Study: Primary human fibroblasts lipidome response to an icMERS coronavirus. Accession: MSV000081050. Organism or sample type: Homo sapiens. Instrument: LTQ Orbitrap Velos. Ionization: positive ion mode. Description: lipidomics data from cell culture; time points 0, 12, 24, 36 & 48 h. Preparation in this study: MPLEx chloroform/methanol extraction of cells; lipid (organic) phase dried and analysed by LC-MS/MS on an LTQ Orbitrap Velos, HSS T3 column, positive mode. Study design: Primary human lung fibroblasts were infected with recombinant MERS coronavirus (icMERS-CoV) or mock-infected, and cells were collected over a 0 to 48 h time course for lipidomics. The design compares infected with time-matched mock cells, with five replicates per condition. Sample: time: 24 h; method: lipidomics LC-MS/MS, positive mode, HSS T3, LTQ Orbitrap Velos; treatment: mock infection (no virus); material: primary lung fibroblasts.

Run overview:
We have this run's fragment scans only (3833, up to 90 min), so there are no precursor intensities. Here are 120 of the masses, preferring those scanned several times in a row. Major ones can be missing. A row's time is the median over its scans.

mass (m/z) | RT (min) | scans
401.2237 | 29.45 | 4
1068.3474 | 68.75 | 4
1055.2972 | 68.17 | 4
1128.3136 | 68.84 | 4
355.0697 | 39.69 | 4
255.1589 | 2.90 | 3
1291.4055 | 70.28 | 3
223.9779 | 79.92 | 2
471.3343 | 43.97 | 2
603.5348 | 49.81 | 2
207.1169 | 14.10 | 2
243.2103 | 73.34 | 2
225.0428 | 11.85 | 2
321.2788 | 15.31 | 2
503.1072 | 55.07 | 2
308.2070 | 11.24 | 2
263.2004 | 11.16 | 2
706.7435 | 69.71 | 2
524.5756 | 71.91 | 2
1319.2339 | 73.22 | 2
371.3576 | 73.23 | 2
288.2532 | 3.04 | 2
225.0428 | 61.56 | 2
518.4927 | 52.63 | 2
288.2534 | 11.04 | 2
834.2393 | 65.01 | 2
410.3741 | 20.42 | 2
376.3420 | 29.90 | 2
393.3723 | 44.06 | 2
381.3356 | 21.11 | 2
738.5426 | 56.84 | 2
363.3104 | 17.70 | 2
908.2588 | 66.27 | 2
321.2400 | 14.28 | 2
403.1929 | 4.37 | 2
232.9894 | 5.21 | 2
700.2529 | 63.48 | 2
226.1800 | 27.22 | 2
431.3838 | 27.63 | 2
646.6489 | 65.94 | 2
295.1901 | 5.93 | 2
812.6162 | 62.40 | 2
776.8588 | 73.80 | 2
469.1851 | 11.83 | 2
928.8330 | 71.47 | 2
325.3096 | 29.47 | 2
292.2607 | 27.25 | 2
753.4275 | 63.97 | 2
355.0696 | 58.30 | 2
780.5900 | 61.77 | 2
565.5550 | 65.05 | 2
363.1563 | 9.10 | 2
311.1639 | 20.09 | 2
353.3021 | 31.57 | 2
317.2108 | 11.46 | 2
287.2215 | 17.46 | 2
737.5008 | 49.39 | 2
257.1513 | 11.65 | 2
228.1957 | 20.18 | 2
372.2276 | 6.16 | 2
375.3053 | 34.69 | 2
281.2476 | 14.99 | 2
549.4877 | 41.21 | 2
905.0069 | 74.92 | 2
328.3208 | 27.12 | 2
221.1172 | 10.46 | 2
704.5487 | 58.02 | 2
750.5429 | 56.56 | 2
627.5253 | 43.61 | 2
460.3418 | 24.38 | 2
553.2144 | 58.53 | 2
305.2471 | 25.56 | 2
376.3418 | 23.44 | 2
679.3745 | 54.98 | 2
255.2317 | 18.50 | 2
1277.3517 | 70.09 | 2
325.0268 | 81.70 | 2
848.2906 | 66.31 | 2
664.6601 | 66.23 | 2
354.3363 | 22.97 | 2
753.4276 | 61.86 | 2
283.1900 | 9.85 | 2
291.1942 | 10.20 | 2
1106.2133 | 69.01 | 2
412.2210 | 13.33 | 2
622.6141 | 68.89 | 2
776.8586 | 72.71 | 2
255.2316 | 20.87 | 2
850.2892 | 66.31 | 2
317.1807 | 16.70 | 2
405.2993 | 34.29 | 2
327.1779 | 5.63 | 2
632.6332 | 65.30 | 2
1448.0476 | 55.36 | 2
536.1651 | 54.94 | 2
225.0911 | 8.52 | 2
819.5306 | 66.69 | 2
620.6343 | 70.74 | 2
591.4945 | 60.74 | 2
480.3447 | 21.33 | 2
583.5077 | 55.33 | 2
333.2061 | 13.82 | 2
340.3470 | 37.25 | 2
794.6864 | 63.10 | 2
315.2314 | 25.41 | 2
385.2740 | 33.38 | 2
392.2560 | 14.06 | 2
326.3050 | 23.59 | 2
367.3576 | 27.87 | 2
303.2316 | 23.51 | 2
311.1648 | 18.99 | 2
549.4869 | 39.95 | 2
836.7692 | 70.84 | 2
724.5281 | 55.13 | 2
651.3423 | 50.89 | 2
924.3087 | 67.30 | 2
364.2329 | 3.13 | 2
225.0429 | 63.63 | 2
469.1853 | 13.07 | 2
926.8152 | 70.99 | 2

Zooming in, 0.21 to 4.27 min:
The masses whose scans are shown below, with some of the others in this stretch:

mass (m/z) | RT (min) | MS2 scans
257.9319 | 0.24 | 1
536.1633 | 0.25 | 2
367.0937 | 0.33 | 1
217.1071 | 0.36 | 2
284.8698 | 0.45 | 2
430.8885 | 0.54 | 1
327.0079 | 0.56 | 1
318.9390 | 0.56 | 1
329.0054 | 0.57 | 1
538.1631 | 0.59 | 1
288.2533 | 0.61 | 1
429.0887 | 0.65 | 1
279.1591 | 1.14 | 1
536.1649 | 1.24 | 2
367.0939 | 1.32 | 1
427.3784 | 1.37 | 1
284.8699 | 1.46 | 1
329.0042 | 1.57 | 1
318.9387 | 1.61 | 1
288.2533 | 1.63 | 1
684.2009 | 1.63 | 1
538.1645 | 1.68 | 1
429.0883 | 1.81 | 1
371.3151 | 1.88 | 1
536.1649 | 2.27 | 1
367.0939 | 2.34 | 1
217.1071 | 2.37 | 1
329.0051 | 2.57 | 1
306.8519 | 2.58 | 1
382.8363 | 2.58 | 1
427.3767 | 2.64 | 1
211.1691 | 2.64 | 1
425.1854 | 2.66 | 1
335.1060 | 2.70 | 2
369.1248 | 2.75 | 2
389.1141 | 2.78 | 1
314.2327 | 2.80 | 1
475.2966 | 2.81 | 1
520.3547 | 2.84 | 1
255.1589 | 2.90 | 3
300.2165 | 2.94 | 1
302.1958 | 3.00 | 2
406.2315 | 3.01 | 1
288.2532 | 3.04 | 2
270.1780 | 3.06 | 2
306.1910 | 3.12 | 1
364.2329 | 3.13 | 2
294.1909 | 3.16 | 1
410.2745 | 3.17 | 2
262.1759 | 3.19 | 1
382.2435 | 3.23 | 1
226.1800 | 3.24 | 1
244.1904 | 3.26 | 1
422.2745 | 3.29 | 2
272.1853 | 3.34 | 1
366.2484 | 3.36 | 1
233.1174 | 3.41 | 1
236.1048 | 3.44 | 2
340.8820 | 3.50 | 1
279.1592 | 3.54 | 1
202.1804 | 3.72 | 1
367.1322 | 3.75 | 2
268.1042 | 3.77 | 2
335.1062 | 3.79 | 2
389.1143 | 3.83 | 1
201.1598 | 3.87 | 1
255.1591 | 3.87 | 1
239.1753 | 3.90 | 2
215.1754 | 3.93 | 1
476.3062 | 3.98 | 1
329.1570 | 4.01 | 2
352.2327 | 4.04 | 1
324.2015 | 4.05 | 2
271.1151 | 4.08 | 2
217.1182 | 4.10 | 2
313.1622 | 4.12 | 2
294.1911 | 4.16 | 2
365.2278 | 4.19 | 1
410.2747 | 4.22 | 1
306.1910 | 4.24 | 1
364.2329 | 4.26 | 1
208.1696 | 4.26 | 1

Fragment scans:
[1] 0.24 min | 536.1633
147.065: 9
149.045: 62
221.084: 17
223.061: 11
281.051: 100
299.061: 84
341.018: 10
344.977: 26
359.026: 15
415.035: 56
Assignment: Small ions: 149.045 C5H9O5+, 147.065 C6H11O4+. No confident formula. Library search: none.

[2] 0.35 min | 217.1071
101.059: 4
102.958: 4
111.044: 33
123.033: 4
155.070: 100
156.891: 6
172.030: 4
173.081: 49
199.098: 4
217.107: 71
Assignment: Ion formula probably C10H17O5+. The call may need more than this one scan. (p = 0.73).
Peaks: 101.059 C5H9O2+; 111.044 C6H7O2+; 155.070 C8H11O3+ loss of C2H6O2; 173.081 C8H13O4+ loss of C2H4O; 217.107 precursor
Structure candidates, most likely first: bis(2-hydroxyethyl) hexanedioate, O=C(CCCCC(=O)OCCO)OCCO as [M+H-H2O]+: 0.09; Lactone G (AA-DEG), O=C1CCCCC(=O)OCCOCCO1 as [M+H]+: 0.09; 6-[2-(2-hydroxyethoxy)ethoxy]-6-oxohexanoic acid, O=C(O)CCCCC(=O)OCCOCCO as [M+H-H2O]+: 0.06; something else: 0.76

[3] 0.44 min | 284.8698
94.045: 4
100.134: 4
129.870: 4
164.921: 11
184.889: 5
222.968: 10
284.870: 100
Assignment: Reads as inorganic or metal-containing ion. A better scan would help confirm this. (p = 0.78)

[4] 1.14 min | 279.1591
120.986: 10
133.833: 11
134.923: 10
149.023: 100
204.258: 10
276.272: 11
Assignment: C16H23O4+; most likely C16H22O4 as [M+H]+. No structure assigned. (p = 0.90).
Peaks: 149.023 C8H5O3+

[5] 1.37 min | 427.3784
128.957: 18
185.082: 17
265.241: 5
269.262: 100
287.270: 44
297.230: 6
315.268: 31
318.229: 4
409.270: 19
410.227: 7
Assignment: Ion formula probably C26H51O4+. A better scan would help confirm this. Some main peaks are unassigned, so the spectrum may be mixed.

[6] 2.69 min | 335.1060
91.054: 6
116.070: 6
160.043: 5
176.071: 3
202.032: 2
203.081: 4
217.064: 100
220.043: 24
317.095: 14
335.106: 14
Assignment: [M+H]+, C16H18N2O4S, C12SC(C)(C)C(C(=O)O)N1C(=O)C2N=C(O)Cc1ccccc1, Penicillin G [level 2].
Peaks: 91.054 C7H7+ benzyl/tropylium; 116.070 C5H10NO2+; 160.043 C6H10NO2S+; 176.071 C10H10NO2+; 203.081 C11H11N2O2+; 217.064 C8H13N2O3S+; 220.043 C11H10NO2S+; 317.095 C16H17N2O3S+ loss of H2O; 335.106 precursor

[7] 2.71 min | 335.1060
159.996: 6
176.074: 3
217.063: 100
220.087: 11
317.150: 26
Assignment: Ion formula probably C16H19N2O4S+. A better scan would help confirm this.

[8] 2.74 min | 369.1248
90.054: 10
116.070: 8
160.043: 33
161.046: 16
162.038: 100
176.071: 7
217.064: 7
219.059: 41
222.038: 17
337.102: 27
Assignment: Small ions: 116.070 C5H10NO2+, 90.054 C3H8NO2+. No confident formula. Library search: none.

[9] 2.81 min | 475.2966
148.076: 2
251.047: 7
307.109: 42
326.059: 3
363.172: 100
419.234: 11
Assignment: C28H44O4P+; most likely C28H43O4P as [M+H]+. No structure assigned. (p = 0.98). Likely class: Organic phosphoric acids and derivatives.
Peaks: 251.047 C12H12O4P+; 307.109 C16H20O4P+; 363.172 C20H28O4P+; 419.234 C24H36O4P+ loss of C4H8
Structure candidates for C28H43O4P [M+H]+, most likely first: bis(2,4-ditert-butylphenyl) hydrogen phosphate, CC(C)(C)c1ccc(OP(=O)(O)Oc2ccc(C(C)(C)C)cc2C(C)(C)C)c(C(C)(C)C)c1: 0.35; something else: 0.65

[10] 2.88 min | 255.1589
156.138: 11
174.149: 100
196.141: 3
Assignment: Ion formula C14H23O4+; adduct and structure open. A better scan would help confirm this. Some main peaks are unassigned, so the spectrum may be mixed.

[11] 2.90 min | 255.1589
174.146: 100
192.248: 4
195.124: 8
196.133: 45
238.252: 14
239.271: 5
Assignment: Ion formula C14H23O4+; adduct and structure open. A better scan would help confirm this. Some main peaks are unassigned, so the spectrum may be mixed.

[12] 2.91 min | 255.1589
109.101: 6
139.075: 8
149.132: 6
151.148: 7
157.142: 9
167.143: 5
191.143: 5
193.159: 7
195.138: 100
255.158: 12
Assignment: Ion formula C14H23O4+; adduct and structure open. (p = 0.99).
Peaks: 109.101 C8H13+; 139.075 C8H11O2+; 149.132 C11H17+; 151.148 C11H19+; 167.143 C11H19O+ loss of C3H4O3; 191.143 C13H19O+ loss of CH2O2 + H2O; 193.159 C13H21O+ loss of CH2O3; 195.138 C12H19O2+ loss of C2H4O2; 255.158 precursor

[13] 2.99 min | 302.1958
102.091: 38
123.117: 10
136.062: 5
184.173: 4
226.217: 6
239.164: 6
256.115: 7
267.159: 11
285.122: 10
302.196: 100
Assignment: Ion formula probably C15H28NO5+. (p = 0.85).
Peaks: 102.091 C5H12NO+; 123.117 C9H15+; 239.164 C14H23O3+ loss of CH5NO2; 267.159 C15H23O4+ loss of H2O + NH3; 302.196 precursor

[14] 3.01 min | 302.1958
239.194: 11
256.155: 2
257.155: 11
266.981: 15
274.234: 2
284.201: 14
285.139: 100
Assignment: Ion formula probably C15H28NO5+. A better scan would help confirm this. Some main peaks are unassigned, so the spectrum may be mixed.

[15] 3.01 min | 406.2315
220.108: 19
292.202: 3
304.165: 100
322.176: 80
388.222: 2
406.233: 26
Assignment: Formula candidates: C19H33N3NaO5+ 0.15. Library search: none.

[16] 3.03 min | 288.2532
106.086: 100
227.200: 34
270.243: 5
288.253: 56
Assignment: [M+H]+ of C16H33NO3; probably Lauryl diethanolamide, CCCCCCCCCCCC(=O)N(CCO)CCO or a near isomer. (p = 0.83).
Peaks: 106.086 C4H12NO2+; 227.200 C14H27O2+ loss of C2H7NO; 270.243 C16H32NO2+ loss of H2O; 288.253 precursor
Structure candidates for C16H33NO3 [M+H]+, most likely first: Lauryl diethanolamide, CCCCCCCCCCCC(=O)N(CCO)CCO: 0.43; something else: 0.57

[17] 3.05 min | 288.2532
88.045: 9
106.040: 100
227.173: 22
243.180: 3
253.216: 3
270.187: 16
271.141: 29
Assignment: Ion formula probably C16H34NO3+. A better scan would help confirm this. Some main peaks are unassigned, so the spectrum may be mixed.

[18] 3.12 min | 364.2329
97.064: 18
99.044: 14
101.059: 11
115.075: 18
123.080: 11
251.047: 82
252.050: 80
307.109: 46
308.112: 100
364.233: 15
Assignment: Ion formula probably C17H34NO7+. Some main peaks are unassigned, so the spectrum may be mixed.

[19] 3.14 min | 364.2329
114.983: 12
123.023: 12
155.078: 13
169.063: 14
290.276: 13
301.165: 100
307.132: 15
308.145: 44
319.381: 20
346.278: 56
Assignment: Ion formula C17H34NO7+; adduct and structure open. A better scan would help confirm this. Some main peaks are unassigned, so the spectrum may be mixed.

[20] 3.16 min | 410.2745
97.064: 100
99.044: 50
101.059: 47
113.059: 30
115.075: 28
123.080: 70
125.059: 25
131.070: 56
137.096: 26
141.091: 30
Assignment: C19H40NO8+; most likely C19H36O8 as [M+NH4]+. No structure assigned. (p = 0.89).
Peaks: 97.064 C6H9O+; 99.044 C5H7O2+; 101.059 C5H9O2+; 113.059 C6H9O2+; 115.075 C6H11O2+; 123.080 C8H11O+; 125.059 C7H9O2+; 131.070 C6H11O3+; 137.096 C9H13O+; 141.091 C8H13O2+

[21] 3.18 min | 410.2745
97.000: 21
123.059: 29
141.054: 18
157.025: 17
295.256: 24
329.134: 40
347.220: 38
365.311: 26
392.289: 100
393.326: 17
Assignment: Ion formula probably C19H40NO8+. A better scan would help confirm this. Some main peaks are unassigned, so the spectrum may be mixed.

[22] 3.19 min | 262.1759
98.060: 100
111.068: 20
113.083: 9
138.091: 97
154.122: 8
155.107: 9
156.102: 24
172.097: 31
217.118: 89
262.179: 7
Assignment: Neutral losses: C2H7N to 217.118. Small ions: 172.097 C8H14NO3+, 156.102 C8H14NO2+, 155.107 C9H15O2+, 138.091 C8H12NO+, 98.060 C5H8NO+. Formula candidates: C11H24N3O4+ 0.43. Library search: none.

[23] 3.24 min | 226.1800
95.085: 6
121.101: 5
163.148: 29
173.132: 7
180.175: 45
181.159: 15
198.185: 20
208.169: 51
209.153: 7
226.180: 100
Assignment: Ion formula C13H24NO2+; adduct and structure open. (p = 0.99).
Peaks: 95.085 C7H11+; 121.101 C9H13+; 163.148 C12H19+ loss of CH5NO2; 173.132 C13H17+ loss of 2 H2O + NH3; 180.175 C12H22N+ loss of CH2O2; 181.159 C12H21O+ loss of CH3NO; 198.185 C12H24NO+ loss of CO; 208.169 C13H22NO+ loss of H2O; 209.153 C13H21O2+ loss of NH3; 226.180 precursor

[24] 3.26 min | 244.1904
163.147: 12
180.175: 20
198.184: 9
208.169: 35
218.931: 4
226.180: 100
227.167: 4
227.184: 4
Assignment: C13H26NO3+; most likely C13H25NO3 as [M+H]+. No structure assigned. (p = 0.97).
Peaks: 163.147 C12H19+; 180.175 C12H22N+ loss of CH2O2 + H2O; 198.184 C12H24NO+ loss of CH2O2; 208.169 C13H22NO+ loss of 2 H2O; 226.180 C13H24NO2+ loss of H2O
Structure candidates for C13H25NO3 [M+H]+, most likely first: 13-amino-13-oxotridecanoic acid, NC(=O)CCCCCCCCCCCC(=O)O (in silico): 0.08; N-Undecanoylglycine, CCCCCCCCCCC(=O)NCC(=O)O: 0.05; NCCCC(=O)CCCCCCCCC(=O)O (in silico): 0.04; something else: 0.83

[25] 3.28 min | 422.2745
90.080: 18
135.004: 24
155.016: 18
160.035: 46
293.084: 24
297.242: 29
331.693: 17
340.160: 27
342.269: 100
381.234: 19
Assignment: Ion formula C20H40NO8+; adduct and structure open. A better scan would help confirm this.

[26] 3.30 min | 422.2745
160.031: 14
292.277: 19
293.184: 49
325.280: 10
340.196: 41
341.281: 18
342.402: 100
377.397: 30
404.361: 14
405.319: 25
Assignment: Ion formula C20H40NO8+; adduct and structure open. A better scan would help confirm this. Some main peaks are unassigned, so the spectrum may be mixed.

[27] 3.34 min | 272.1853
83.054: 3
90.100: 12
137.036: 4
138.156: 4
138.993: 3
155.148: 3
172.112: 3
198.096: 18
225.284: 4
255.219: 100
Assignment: Ion formula probably C14H26NO4+. A better scan would help confirm this. Some main peaks are unassigned, so the spectrum may be mixed.

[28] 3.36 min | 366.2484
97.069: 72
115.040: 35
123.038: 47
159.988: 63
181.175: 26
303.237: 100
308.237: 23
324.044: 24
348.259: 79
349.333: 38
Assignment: Small ions: 115.040 C5H7O3+. No confident formula. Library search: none.

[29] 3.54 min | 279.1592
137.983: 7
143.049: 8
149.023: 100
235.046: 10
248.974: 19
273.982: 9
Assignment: C16H23O4+; most likely C16H22O4 as [M+H]+. No structure assigned. (p = 0.89).
Peaks: 143.049 C10H7O+; 149.023 C8H5O3+
Structure candidates for C16H22O4 [M+H]+, most likely first: Dibutyl phthalate, CCCCOC(=O)c1ccccc1C(=O)OCCCC: 0.23; Diisobutyl phthalate, CC(C)COC(=O)c1ccccc1C(=O)OCC(C)C: 0.06; Octyl hydrogen phthalate, CCCCCCCCOC(=O)c1ccccc1C(=O)O: 0.06; something else: 0.65

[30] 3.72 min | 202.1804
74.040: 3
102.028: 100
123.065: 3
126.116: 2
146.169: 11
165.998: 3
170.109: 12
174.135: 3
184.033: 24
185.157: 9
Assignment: Ion formula probably C11H24NO2+. Some main peaks are unassigned, so the spectrum may be mixed.

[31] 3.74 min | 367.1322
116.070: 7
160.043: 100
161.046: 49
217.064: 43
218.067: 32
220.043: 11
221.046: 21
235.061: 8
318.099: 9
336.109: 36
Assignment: [M+H]+ of C17H22N2O5S; best candidate, uncertain: COC(=O)C(NC(=O)Cc1ccccc1)C1NC(C(=O)O)C(C)(C)S1. A better scan would help confirm this. (p = 0.64).
Peaks: 116.070 C5H10NO2+; 160.043 C6H10NO2S+; 218.067 C11H10N2O3+•; 220.043 C11H10NO2S+
Structure candidates for C17H22N2O5S [M+H]+, most likely first: COC(=O)C(NC(=O)Cc1ccccc1)C1NC(C(=O)O)C(C)(C)S1: 0.64; something else: 0.36

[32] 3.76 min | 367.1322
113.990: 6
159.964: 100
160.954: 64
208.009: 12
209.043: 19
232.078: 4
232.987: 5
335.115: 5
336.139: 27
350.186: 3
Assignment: Ion formula C17H23N2O5S+; adduct and structure open. A better scan would help confirm this. Some main peaks are unassigned, so the spectrum may be mixed.

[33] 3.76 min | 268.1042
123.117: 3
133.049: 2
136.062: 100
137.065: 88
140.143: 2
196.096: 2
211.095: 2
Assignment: Likely Adenosine, Nc1ncnc2c1ncn2C1OC(CO)C(O)C1O (C10H13N5O4, [M+H]+). (p = 0.79).
Peaks: 136.062 C5H6N5+ protonated adenine
Structure candidates for C10H13N5O4 [M+H]+, most likely first: Adenosine, Nc1ncnc2c1ncn2C1OC(CO)C(O)C1O: 0.79; something else: 0.21

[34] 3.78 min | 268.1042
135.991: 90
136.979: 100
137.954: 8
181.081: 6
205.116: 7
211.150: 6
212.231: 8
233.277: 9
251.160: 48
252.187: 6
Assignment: Ion formula C10H14N5O4+; adduct and structure open. A better scan would help confirm this. Some main peaks are unassigned, so the spectrum may be mixed.

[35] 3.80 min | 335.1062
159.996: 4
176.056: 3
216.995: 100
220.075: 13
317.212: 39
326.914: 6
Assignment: C16H19N2O4S+; most likely C16H18N2O4S as [M+H]+. No structure assigned. A better scan would help confirm this. (p = 0.88).
Peaks: 220.075 C15H10NO+
Structure candidates for C16H18N2O4S [M+H]+, most likely first: Penicillin G, CC1(C)SC2C(NC(=O)Cc3ccccc3)C(=O)N2C1C(=O)O: 0.14; something else: 0.86

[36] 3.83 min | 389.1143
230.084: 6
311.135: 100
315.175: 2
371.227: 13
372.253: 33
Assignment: Comes out with scan 31, and the two masses fit one molecule, C17H22N2O5S, as [M+H]+ there and [M+Na]+ here. [M+Na]+ of C17H22N2O5S; best candidate, uncertain: COC(=O)C(NC(=O)Cc1ccccc1)C1NC(C(=O)O)C(C)(C)S1. Another ion of the same compound would help confirm this. (p = 0.62).
Peaks: 230.084 C10H16NO3S+; 311.135 C16H20N2NaO3+ loss of CH2O2S

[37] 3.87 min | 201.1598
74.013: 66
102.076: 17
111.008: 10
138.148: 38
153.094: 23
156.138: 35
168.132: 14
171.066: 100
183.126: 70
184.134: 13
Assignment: Ion formula probably C10H21N2O2+. Some main peaks are unassigned, so the spectrum may be mixed.

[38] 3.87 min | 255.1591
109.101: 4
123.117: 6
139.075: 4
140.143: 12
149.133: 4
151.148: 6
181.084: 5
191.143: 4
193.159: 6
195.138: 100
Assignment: C14H23O4+; most likely C14H22O4 as [M+H]+. No structure assigned. (p = 0.88).
Peaks: 109.101 C8H13+; 123.117 C9H15+; 139.075 C8H11O2+; 151.148 C11H19+; 191.143 C13H19O+ loss of CH2O2 + H2O; 193.159 C13H21O+ loss of CH2O3; 195.138 C12H19O2+ loss of C2H4O2

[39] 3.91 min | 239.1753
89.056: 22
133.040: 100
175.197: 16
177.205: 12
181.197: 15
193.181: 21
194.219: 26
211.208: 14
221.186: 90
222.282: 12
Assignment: Ion formula probably C13H23N2O2+. A better scan would help confirm this. Some main peaks are unassigned, so the spectrum may be mixed.

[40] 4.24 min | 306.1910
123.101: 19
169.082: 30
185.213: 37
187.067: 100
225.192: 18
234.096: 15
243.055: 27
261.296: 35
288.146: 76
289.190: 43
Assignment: No confident formula. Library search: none.

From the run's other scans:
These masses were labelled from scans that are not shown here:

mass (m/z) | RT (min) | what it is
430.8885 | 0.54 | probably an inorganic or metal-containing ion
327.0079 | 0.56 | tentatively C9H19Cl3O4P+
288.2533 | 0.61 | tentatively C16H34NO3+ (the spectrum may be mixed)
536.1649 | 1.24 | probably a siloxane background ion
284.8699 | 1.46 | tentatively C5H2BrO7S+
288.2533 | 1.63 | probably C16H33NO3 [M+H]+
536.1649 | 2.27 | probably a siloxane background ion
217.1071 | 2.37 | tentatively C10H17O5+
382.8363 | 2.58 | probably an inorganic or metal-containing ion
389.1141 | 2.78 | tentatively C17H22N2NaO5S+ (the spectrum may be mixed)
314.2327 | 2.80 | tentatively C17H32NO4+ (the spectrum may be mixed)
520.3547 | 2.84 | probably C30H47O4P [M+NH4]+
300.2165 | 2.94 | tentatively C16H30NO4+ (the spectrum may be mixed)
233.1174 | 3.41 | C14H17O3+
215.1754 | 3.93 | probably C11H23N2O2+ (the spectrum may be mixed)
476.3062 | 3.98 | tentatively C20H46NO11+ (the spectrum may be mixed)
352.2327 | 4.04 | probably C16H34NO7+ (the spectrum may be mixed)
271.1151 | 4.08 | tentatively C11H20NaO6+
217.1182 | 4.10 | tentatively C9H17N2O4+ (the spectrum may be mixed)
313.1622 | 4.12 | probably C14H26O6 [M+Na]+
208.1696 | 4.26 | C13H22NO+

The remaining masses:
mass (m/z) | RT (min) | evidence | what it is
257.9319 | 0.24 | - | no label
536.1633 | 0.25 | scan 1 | no label
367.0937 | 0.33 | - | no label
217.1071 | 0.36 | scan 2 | tentatively C10H17O5+
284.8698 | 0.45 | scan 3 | probably an inorganic or metal-containing ion
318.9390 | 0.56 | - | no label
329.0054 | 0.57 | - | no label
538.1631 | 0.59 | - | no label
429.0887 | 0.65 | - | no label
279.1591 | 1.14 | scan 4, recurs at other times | probably C16H22O4 [M+H]+ (perhaps background, or a peak's tail)
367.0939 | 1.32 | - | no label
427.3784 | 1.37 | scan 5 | tentatively C26H51O4+ (the spectrum may be mixed)
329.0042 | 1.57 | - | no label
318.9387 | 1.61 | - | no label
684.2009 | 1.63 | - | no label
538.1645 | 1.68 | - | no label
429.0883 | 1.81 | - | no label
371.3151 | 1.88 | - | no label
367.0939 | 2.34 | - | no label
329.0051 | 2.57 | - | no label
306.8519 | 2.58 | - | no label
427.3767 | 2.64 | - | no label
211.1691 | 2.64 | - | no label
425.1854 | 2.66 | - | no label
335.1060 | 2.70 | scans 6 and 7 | putatively Penicillin G, C16H18N2O4S [M+H]+
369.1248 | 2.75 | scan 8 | no label
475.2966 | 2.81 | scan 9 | probably C28H43O4P [M+H]+
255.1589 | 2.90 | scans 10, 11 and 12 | probably C14H23O4+ (the spectrum may be mixed)
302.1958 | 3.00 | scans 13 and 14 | tentatively C15H28NO5+
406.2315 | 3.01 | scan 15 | no label
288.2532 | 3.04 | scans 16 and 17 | likely Lauryl diethanolamide or an isomer, C16H33NO3 [M+H]+, usually a lab contaminant
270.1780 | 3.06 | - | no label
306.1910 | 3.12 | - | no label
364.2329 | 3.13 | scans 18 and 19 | tentatively C17H34NO7+ (the spectrum may be mixed)
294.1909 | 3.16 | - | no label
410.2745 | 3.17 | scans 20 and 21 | probably C19H36O8 [M+NH4]+
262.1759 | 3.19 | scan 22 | no label
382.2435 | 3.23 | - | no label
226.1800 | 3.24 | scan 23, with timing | probably [M+H-H2O]+ of the molecule that gives 244.1904 (C13H25NO3)
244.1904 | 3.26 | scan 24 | probably C13H25NO3 [M+H]+
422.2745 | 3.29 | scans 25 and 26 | probably C20H40NO8+
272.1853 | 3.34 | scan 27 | tentatively C14H26NO4+ (the spectrum may be mixed)
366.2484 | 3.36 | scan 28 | no label
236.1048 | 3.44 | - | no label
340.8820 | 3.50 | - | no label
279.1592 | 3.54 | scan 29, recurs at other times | probably C16H22O4 [M+H]+ (perhaps background, or a peak's tail)
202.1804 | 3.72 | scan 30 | tentatively C11H24NO2+ (the spectrum may be mixed)
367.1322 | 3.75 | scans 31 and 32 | tentatively COC(=O)C(NC(=O)Cc1ccccc1)C1NC(C(=O)O)C(C)(C)S1, C17H22N2O5S [M+H]+
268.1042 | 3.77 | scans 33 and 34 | likely Adenosine, C10H13N5O4 [M+H]+
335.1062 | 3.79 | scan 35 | probably C16H18N2O4S [M+H]+
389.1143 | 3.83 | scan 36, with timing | probably [M+Na]+ of the molecule that gives 367.1322 (C17H22N2O5S)
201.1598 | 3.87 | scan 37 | tentatively C10H21N2O2+ (the spectrum may be mixed)
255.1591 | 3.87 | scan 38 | probably C14H22O4 [M+H]+
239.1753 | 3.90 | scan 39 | tentatively C13H23N2O2+ (the spectrum may be mixed)
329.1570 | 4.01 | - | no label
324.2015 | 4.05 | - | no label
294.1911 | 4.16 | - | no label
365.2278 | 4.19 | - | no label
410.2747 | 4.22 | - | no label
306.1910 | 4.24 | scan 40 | no label
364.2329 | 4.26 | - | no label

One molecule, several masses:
- At 3.26 min, 2 masses probably come from one molecule, C13H25NO3: 244.1904 [M+H]+ and 226.1800 [M+H-H2O]+.
- At 3.75 min, 2 masses probably come from one molecule, tentatively COC(=O)C(NC(=O)Cc1ccccc1)C1NC(C(=O)O)C(C)(C)S1 (C17H22N2O5S): 367.1322 [M+H]+ and 389.1143 [M+Na]+.